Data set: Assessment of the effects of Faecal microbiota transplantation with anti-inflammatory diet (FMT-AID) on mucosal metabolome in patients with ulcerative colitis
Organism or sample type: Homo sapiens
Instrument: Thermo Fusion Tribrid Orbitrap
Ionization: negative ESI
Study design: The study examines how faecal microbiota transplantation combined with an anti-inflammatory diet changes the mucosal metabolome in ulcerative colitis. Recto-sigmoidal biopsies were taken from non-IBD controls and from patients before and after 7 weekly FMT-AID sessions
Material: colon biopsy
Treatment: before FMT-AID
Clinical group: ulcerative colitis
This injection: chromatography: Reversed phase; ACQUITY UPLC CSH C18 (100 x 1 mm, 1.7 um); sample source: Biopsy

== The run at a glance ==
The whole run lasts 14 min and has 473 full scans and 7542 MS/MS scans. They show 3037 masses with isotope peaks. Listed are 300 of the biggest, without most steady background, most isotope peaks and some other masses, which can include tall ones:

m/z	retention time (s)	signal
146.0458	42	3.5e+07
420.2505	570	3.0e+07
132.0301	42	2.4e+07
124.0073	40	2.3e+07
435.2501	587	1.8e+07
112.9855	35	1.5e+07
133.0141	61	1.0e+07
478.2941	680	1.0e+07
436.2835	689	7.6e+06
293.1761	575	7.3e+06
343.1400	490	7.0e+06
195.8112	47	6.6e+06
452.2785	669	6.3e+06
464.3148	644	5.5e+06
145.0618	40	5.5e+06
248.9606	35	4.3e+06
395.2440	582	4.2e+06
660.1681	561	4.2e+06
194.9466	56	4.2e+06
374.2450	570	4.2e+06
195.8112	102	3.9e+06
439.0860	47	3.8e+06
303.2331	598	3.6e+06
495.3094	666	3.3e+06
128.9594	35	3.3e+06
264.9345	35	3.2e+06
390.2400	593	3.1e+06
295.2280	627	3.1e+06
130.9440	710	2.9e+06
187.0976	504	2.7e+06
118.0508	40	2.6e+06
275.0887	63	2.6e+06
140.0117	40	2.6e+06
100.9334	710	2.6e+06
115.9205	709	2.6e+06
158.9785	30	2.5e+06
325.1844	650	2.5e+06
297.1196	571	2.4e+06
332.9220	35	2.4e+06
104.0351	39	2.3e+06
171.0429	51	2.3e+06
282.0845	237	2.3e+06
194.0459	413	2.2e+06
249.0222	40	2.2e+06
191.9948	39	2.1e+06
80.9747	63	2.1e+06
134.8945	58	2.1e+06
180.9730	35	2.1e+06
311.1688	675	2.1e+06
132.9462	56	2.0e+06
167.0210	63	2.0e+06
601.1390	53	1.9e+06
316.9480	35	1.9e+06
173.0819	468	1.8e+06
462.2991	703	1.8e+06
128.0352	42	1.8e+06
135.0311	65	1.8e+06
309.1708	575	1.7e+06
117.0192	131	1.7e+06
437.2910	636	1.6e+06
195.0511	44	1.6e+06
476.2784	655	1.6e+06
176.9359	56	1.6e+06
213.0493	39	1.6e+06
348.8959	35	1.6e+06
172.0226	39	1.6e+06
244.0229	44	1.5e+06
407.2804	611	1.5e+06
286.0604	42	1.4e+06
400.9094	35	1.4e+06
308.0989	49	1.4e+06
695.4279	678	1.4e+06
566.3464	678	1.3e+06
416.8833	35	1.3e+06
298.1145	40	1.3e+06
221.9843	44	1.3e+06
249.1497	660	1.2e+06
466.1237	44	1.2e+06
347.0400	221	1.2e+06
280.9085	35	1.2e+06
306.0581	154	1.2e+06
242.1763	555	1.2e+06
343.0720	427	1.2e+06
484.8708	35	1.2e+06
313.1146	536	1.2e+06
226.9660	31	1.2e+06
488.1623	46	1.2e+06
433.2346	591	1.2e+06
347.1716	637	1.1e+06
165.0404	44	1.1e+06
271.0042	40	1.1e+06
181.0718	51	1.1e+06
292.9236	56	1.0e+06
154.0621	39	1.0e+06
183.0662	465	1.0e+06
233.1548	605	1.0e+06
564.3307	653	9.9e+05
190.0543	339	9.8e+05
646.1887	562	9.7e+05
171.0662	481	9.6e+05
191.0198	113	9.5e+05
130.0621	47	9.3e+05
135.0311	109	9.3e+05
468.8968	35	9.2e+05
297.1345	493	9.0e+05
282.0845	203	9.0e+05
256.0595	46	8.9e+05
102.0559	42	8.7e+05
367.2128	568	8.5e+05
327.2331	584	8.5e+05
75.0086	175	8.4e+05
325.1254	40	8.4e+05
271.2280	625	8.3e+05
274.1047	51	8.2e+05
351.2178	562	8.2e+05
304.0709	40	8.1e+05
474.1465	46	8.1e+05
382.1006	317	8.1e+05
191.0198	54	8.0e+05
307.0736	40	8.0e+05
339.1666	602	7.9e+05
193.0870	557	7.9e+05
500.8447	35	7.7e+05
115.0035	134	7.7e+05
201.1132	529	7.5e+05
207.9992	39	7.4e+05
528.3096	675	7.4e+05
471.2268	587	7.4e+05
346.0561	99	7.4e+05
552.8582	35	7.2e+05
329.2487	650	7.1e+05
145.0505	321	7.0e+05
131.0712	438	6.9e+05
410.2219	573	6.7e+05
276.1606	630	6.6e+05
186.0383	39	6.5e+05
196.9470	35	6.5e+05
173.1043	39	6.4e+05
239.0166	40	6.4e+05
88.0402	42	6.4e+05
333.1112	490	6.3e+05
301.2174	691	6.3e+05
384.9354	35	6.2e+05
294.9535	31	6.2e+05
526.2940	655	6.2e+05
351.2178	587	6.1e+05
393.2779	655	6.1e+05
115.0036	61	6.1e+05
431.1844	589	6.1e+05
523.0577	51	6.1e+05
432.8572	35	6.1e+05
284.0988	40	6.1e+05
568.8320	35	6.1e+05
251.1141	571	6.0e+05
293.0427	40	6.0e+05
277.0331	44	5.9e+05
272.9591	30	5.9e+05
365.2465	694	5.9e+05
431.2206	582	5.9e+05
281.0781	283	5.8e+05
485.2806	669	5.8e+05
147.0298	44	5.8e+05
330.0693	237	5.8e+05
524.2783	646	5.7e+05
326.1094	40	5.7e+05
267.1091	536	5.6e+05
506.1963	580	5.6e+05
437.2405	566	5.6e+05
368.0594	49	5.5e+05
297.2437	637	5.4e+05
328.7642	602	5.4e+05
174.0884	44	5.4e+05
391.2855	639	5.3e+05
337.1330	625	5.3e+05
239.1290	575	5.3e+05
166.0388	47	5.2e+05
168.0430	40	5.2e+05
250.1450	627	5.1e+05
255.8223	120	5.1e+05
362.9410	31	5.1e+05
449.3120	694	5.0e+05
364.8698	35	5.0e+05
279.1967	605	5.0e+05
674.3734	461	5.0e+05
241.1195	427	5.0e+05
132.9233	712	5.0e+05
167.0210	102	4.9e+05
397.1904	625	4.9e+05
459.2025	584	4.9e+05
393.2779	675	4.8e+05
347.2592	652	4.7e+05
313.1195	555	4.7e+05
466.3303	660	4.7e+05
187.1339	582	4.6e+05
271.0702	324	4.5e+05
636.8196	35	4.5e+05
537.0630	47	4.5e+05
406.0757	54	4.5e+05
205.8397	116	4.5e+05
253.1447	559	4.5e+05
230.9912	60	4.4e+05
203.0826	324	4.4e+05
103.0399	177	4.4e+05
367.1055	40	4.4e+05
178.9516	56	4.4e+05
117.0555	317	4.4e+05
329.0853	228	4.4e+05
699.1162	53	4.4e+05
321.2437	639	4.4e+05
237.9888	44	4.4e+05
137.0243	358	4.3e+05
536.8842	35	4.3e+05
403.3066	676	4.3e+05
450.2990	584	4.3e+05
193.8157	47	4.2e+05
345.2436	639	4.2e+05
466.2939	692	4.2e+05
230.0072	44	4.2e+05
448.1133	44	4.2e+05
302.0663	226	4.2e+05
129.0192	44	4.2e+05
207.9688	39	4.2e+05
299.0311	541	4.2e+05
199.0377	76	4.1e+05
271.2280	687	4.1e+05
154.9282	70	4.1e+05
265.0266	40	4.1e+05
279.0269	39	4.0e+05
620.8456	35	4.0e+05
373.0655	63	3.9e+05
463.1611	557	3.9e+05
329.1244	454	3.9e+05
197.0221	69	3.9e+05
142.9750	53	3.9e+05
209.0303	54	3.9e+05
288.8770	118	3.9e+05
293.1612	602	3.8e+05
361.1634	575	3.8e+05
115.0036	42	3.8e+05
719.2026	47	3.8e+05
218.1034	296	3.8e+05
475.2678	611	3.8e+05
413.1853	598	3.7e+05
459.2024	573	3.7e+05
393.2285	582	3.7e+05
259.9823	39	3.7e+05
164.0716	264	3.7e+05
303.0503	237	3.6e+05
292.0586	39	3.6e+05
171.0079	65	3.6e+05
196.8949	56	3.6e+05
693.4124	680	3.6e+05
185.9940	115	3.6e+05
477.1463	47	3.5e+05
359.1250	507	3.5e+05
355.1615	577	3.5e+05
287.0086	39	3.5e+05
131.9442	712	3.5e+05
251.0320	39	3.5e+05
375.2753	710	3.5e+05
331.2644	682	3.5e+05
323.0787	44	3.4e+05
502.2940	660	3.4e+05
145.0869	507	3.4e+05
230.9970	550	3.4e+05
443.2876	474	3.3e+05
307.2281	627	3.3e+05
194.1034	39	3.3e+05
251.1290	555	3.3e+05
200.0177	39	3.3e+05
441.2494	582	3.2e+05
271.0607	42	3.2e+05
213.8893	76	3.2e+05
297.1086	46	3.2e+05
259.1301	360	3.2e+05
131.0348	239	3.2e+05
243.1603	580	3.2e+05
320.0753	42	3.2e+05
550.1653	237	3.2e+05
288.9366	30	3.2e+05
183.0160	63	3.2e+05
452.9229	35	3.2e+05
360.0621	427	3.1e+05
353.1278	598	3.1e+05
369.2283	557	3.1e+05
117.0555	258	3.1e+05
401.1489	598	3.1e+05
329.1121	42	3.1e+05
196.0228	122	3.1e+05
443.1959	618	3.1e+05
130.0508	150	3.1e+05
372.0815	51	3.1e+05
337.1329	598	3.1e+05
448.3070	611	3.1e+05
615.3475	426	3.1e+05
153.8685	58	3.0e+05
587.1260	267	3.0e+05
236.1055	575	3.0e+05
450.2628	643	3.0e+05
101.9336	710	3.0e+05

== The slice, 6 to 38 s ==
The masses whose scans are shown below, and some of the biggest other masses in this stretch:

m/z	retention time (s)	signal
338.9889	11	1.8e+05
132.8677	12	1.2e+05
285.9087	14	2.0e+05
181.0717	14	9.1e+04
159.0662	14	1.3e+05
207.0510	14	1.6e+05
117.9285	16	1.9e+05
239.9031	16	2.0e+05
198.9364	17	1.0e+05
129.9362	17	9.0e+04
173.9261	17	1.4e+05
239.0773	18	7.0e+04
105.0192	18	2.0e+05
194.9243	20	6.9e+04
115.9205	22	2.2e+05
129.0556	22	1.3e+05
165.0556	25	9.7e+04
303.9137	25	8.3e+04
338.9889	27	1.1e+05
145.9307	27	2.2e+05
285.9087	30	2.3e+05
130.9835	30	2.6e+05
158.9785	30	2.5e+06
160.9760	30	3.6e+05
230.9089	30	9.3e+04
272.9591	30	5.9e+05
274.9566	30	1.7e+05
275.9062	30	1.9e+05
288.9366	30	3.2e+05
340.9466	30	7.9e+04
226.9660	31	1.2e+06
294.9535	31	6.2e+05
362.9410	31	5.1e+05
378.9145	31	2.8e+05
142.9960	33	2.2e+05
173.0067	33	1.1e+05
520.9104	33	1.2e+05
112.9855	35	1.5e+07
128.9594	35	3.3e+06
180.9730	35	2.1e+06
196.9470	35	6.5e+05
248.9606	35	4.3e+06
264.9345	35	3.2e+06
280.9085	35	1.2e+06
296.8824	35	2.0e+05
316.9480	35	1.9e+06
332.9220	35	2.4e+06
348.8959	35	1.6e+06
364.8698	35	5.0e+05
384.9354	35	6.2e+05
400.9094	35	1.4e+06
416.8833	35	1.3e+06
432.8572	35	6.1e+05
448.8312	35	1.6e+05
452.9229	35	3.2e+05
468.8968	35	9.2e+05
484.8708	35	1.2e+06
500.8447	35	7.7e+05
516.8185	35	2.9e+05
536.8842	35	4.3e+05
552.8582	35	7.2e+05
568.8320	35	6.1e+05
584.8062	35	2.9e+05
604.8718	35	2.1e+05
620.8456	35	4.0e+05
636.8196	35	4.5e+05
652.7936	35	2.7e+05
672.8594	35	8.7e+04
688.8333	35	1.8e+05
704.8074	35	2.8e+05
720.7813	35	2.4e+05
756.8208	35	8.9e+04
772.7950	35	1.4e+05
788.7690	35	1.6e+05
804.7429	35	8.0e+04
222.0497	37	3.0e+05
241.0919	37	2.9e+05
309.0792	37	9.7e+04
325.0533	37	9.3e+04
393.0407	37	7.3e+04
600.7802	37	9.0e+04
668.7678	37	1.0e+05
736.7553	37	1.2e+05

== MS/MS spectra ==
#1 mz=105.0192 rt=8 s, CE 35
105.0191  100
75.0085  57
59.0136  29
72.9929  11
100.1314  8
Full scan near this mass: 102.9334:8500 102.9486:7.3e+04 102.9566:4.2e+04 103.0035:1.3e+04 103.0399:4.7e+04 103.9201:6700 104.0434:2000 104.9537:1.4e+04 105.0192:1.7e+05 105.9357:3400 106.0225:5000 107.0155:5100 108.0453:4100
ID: Assigned product ions: 75.0085 C2H3O3-, 59.0136 C2H3O2-. The ion is C3H5O4-. Likely class: Organooxygen compounds.

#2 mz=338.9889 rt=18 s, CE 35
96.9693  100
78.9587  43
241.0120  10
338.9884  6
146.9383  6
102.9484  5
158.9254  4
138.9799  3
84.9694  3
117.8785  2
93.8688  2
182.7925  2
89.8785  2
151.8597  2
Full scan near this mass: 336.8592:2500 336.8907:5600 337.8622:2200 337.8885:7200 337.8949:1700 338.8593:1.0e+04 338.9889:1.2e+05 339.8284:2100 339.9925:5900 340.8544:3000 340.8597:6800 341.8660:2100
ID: C6H13O12P2-; most likely C6H14O12P2 as [M-H]-. No structure assigned. Likely class: Organooxygen compounds.

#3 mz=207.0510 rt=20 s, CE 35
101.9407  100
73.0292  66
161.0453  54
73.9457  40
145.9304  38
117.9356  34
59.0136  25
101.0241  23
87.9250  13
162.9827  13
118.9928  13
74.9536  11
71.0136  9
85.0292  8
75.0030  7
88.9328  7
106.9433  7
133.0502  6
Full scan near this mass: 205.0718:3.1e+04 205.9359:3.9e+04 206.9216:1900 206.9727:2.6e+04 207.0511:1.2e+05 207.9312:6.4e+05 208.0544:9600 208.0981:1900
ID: Losses from the precursor: CH2O2 to 161.0453. Assigned ions: 161.0453 C6H9O5-, 101.0241 C4H5O3-, 85.0292 C4H5O2-, 73.0292 C3H5O2-, 71.0136 C3H3O2-, 59.0136 C2H3O2-. The ion is C7H11O7-. Some main peaks are unassigned, so the spectrum may be mixed.

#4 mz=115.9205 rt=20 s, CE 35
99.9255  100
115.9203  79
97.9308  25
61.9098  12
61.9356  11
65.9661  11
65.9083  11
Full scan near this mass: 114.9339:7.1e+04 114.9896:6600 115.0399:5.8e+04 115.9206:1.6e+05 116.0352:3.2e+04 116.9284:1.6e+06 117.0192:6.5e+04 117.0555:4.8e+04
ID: Likely inorganic or metal-containing ion.

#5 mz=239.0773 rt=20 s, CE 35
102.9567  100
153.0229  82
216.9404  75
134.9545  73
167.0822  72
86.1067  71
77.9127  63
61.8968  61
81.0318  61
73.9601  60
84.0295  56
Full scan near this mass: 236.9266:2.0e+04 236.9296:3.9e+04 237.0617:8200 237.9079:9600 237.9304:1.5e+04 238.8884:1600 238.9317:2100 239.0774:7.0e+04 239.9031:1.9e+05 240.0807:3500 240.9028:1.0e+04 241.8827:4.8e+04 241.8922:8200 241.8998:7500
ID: Best ion formula, uncertain: C8H15O8-. A better scan would help confirm this. Some main peaks are unassigned, so the spectrum may be mixed.

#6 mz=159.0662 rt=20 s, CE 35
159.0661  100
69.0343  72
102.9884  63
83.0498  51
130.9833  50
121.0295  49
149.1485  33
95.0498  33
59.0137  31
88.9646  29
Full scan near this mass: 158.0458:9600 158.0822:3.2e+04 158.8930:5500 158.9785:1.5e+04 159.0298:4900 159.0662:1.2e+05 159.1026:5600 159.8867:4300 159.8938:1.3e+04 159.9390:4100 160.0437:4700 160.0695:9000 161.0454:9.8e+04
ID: Losses from the precursor: CH2O2 + H2O to 95.0498. Best ion formula, uncertain: C7H11O4-.

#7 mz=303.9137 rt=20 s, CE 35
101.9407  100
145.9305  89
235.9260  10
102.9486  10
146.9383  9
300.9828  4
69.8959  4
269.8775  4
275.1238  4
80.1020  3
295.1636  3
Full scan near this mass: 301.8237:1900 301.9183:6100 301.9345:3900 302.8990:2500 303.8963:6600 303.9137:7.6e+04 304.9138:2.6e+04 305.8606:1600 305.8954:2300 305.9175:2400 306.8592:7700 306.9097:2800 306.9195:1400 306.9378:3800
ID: Likely inorganic or metal-containing ion.

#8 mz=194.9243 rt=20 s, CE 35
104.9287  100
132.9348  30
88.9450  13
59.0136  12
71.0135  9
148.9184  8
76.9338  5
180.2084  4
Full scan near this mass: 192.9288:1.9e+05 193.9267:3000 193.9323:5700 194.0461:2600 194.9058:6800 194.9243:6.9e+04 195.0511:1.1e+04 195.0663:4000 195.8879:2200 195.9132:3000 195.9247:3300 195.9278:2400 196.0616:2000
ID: Likely inorganic or metal-containing ion.

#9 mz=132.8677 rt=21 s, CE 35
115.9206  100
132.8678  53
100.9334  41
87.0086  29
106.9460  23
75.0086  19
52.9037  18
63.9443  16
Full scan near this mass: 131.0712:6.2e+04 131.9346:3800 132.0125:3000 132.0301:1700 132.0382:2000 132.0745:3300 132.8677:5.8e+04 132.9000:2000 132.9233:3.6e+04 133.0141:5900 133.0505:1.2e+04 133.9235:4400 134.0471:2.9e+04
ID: Formula: undetermined. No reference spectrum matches. The spectrum may be mixed.

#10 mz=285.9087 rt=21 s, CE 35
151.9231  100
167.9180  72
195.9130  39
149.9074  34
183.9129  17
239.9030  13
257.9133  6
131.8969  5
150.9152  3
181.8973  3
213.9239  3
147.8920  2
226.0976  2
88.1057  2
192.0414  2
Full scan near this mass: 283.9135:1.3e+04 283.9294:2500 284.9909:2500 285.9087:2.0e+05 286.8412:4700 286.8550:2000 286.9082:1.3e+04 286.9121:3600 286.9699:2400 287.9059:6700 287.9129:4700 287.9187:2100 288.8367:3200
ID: Likely inorganic or metal-containing ion.

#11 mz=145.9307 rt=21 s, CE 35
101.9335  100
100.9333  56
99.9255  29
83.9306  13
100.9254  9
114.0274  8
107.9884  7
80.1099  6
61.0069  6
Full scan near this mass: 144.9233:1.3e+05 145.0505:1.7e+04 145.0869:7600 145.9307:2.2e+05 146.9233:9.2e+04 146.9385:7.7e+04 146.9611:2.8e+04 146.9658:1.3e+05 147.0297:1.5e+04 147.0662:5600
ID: Likely inorganic or metal-containing ion.

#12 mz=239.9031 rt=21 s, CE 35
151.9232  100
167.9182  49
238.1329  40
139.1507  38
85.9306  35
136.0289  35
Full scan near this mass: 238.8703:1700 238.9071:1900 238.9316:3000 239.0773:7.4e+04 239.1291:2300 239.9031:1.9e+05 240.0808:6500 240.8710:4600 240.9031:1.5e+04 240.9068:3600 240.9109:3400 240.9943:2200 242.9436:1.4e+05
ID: Likely inorganic or metal-containing ion. A better scan would help confirm this.

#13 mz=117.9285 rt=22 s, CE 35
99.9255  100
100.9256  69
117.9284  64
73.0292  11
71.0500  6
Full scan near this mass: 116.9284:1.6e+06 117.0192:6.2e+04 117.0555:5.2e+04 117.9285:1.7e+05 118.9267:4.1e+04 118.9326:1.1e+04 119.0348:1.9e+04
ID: Likely inorganic or metal-containing ion.

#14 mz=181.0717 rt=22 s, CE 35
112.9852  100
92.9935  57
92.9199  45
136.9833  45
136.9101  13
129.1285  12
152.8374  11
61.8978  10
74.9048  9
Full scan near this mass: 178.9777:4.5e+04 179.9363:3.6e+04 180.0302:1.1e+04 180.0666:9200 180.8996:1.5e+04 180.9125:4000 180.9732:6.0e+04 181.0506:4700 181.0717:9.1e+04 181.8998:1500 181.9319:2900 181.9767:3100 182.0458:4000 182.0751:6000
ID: Best ion formula, uncertain: C6H13O6-. Some main peaks are unassigned, so the spectrum may be mixed.

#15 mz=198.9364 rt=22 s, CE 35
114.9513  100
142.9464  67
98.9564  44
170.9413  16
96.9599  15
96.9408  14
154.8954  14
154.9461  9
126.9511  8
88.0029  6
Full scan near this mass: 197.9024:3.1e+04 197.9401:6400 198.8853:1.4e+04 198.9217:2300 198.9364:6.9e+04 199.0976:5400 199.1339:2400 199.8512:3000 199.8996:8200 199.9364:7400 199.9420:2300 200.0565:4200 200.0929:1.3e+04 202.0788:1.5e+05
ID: Likely inorganic or metal-containing ion.

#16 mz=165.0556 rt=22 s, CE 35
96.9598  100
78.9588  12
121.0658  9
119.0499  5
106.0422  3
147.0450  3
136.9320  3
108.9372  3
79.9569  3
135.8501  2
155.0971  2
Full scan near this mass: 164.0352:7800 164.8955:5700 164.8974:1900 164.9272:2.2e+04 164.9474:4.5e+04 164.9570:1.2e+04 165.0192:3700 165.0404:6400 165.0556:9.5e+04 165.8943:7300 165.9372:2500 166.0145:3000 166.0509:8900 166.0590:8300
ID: The ion is C9H9O3-. Some main peaks are unassigned, so the spectrum may be mixed. The spectrum may be mixed.

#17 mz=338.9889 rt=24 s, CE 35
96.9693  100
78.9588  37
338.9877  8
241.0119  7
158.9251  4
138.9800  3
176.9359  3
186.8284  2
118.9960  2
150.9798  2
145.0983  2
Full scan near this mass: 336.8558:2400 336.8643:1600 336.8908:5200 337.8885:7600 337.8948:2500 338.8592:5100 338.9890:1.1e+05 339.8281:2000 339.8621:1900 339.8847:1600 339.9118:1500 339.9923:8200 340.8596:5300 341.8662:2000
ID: C6H13O12P2-; most likely C6H14O12P2 as [M-H]-. No structure assigned. Likely class: Organooxygen compounds.

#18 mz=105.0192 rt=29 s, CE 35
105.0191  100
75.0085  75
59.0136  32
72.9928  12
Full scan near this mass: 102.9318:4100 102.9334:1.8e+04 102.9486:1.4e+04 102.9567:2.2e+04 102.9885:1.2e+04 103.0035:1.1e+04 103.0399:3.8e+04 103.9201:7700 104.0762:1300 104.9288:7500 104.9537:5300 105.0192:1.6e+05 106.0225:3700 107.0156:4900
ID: Assigned ions: 75.0085 C2H3O3-, 72.9928 C2HO3-, 59.0136 C2H3O2-. The ion is C3H5O4-.

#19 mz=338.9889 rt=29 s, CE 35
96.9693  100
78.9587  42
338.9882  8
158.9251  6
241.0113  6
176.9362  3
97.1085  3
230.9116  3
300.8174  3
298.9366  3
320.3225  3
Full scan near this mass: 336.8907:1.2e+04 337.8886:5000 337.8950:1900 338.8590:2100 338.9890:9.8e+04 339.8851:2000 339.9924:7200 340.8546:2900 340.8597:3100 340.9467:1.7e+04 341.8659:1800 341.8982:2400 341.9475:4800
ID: C6H13O12P2-; most likely C6H14O12P2 as [M-H]-. No structure assigned. Likely class: Organooxygen compounds.

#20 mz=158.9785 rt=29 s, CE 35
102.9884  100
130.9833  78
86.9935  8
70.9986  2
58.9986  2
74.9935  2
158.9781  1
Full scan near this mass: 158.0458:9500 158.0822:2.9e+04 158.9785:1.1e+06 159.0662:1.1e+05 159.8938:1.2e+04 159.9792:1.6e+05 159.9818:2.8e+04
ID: Likely magnesium adduct ion: MgC3H3O6-.

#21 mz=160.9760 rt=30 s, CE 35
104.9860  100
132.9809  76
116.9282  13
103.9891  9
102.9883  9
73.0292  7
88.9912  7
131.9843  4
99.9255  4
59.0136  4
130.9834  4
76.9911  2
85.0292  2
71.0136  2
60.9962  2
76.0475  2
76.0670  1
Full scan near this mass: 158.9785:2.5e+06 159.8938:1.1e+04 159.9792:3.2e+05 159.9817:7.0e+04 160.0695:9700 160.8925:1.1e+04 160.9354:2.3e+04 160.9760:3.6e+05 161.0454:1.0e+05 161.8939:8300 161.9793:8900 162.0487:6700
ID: Likely inorganic or metal-containing ion.

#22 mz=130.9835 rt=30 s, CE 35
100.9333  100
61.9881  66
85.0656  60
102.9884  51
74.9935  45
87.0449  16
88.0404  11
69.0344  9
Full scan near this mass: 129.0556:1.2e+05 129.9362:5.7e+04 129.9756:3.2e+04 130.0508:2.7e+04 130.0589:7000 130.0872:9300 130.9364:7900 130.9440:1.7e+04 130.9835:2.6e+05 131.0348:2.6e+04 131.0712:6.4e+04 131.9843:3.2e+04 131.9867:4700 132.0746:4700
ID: Losses from the precursor: CO to 102.9884. Formula: undetermined. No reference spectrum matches.

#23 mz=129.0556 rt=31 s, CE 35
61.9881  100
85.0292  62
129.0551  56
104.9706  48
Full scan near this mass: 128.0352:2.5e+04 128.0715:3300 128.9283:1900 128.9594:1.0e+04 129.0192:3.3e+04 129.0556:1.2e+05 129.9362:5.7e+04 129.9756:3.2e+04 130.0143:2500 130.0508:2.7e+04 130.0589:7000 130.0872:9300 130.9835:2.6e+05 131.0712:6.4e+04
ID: Best ion formula, uncertain: C6H9O3-. Some main peaks are unassigned, so the spectrum may be mixed.

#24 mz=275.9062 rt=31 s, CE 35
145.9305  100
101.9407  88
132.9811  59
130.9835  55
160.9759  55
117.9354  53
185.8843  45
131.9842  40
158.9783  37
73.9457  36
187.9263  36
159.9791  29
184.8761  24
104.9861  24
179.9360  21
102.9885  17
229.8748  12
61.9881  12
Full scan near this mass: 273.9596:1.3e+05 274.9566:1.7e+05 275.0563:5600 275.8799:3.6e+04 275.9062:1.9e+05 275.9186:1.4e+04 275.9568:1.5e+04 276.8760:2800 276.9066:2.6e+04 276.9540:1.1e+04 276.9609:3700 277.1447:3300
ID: Likely inorganic or metal-containing ion.

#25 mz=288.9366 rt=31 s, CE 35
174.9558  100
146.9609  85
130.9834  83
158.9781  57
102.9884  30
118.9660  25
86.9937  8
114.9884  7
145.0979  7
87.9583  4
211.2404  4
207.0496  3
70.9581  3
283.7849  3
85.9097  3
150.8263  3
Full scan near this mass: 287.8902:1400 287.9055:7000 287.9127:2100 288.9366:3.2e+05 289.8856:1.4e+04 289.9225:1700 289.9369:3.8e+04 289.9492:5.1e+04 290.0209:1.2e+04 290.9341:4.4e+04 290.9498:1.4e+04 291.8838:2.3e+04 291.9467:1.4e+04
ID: Likely inorganic or metal-containing ion.

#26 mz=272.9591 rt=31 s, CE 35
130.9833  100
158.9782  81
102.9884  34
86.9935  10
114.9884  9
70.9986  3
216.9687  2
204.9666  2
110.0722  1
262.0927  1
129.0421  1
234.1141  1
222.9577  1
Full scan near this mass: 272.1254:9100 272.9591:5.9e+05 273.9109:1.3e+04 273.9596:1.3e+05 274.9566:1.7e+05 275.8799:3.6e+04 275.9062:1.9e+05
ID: Likely inorganic or metal-containing ion.

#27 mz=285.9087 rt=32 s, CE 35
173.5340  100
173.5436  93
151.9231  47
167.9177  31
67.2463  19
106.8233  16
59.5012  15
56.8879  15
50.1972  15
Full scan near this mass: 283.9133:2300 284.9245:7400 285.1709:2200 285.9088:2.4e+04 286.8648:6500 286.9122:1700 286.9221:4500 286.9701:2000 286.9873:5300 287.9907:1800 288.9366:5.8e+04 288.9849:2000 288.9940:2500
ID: Likely inorganic or metal-containing ion. A better scan would help confirm this.

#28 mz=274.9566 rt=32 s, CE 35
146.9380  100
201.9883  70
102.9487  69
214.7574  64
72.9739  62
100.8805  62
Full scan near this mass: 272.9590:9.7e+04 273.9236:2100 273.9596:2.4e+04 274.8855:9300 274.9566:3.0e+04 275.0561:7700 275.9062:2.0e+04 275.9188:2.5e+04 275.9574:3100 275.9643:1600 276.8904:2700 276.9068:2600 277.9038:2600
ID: Likely inorganic or metal-containing ion.

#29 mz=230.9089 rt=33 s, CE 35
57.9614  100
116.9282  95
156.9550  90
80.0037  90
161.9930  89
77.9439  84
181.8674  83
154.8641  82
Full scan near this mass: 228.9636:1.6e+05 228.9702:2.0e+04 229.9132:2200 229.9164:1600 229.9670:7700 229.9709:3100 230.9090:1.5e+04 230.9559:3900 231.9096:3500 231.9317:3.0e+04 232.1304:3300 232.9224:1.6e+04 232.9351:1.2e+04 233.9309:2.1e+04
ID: Likely inorganic or metal-containing ion.

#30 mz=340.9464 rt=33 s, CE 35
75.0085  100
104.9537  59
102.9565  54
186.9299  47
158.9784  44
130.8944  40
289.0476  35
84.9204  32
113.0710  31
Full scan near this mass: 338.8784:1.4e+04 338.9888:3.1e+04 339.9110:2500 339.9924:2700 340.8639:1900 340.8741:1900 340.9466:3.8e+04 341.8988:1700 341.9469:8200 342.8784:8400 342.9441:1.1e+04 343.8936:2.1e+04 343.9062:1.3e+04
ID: Likely inorganic or metal-containing ion.

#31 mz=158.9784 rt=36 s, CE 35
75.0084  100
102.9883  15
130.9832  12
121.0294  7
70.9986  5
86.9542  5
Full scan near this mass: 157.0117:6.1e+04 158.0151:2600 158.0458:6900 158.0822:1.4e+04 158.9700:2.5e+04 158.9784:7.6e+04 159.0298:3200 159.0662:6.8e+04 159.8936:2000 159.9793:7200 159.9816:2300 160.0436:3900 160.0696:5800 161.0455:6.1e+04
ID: Formula: undetermined. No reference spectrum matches. The spectrum may be mixed.

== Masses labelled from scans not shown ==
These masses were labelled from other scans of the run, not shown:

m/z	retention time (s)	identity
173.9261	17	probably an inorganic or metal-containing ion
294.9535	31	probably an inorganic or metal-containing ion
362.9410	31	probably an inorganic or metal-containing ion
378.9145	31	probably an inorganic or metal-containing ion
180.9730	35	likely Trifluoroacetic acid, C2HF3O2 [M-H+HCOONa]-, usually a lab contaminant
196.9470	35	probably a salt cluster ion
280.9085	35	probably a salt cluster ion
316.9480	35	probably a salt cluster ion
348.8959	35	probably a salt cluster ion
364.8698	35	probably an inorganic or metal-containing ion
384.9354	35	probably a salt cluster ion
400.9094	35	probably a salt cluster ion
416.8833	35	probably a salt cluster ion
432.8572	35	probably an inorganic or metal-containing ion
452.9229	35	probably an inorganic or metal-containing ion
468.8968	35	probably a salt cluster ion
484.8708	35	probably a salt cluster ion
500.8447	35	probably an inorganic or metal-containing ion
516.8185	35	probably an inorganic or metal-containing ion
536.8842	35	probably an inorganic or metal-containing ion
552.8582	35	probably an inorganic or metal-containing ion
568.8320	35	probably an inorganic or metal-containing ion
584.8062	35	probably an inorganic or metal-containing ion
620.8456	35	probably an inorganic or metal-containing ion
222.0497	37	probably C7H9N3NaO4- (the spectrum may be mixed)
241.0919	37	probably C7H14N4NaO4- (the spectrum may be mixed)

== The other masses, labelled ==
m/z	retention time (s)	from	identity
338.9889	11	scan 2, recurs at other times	probably C6H14O12P2 [M-H]- (perhaps background, or a peak's tail)
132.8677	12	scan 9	unassigned
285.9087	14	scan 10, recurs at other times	probably an inorganic or metal-containing ion (perhaps background, or a peak's tail)
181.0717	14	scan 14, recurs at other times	tentatively C6H13O6- (the spectrum may be mixed) (perhaps background, or a peak's tail)
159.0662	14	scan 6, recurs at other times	tentatively C7H11O4- (perhaps background, or a peak's tail)
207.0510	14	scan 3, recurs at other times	probably C7H11O7- (the spectrum may be mixed) (perhaps background, or a peak's tail)
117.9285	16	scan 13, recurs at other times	probably an inorganic or metal-containing ion (perhaps background, or a peak's tail)
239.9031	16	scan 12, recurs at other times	probably an inorganic or metal-containing ion (perhaps background, or a peak's tail)
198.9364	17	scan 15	probably an inorganic or metal-containing ion
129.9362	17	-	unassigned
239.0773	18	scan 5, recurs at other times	tentatively C8H15O8- (the spectrum may be mixed) (perhaps background, or a peak's tail)
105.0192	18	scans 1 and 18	C3H5O4-
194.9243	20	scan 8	probably an inorganic or metal-containing ion
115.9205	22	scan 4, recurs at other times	probably an inorganic or metal-containing ion (perhaps background, or a peak's tail)
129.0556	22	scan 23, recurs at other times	tentatively C6H9O3- (the spectrum may be mixed) (perhaps background, or a peak's tail)
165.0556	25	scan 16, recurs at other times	probably C9H9O3- (the spectrum may be mixed) (perhaps background, or a peak's tail)
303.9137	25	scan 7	probably an inorganic or metal-containing ion
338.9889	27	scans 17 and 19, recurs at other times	probably C6H14O12P2 [M-H]- (perhaps background, or a peak's tail)
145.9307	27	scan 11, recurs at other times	probably an inorganic or metal-containing ion (perhaps background, or a peak's tail)
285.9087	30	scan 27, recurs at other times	probably an inorganic or metal-containing ion (perhaps background, or a peak's tail)
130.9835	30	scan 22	unassigned
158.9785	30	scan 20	probably a magnesium adduct ion
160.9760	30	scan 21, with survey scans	probably an isotope peak of 158.9785
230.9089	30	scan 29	probably an inorganic or metal-containing ion
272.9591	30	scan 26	probably an inorganic or metal-containing ion
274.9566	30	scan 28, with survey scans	probably an isotope peak of 272.9591
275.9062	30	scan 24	probably an inorganic or metal-containing ion
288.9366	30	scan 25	probably an inorganic or metal-containing ion
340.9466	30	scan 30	probably an inorganic or metal-containing ion
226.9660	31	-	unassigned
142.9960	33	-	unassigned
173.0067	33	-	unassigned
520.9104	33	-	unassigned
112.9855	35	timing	probably [M-H]- of the molecule that gives 180.9730 (likely Trifluoroacetic acid), usually a lab contaminant
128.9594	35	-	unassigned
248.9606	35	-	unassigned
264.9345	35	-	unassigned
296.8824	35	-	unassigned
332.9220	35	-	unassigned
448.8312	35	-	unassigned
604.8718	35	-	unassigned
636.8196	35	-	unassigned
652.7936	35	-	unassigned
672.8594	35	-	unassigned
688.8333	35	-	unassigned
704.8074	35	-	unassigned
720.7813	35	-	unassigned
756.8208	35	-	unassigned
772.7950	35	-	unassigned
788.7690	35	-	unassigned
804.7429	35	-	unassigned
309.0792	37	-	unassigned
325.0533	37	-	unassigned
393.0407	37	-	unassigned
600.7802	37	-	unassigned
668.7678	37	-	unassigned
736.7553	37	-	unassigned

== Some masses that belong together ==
- At 35 s, 2 masses probably come from one molecule, likely Trifluoroacetic acid (C2HF3O2), usually a lab contaminant: 180.9730 [M-H+HCOONa]- and 112.9855 [M-H]-.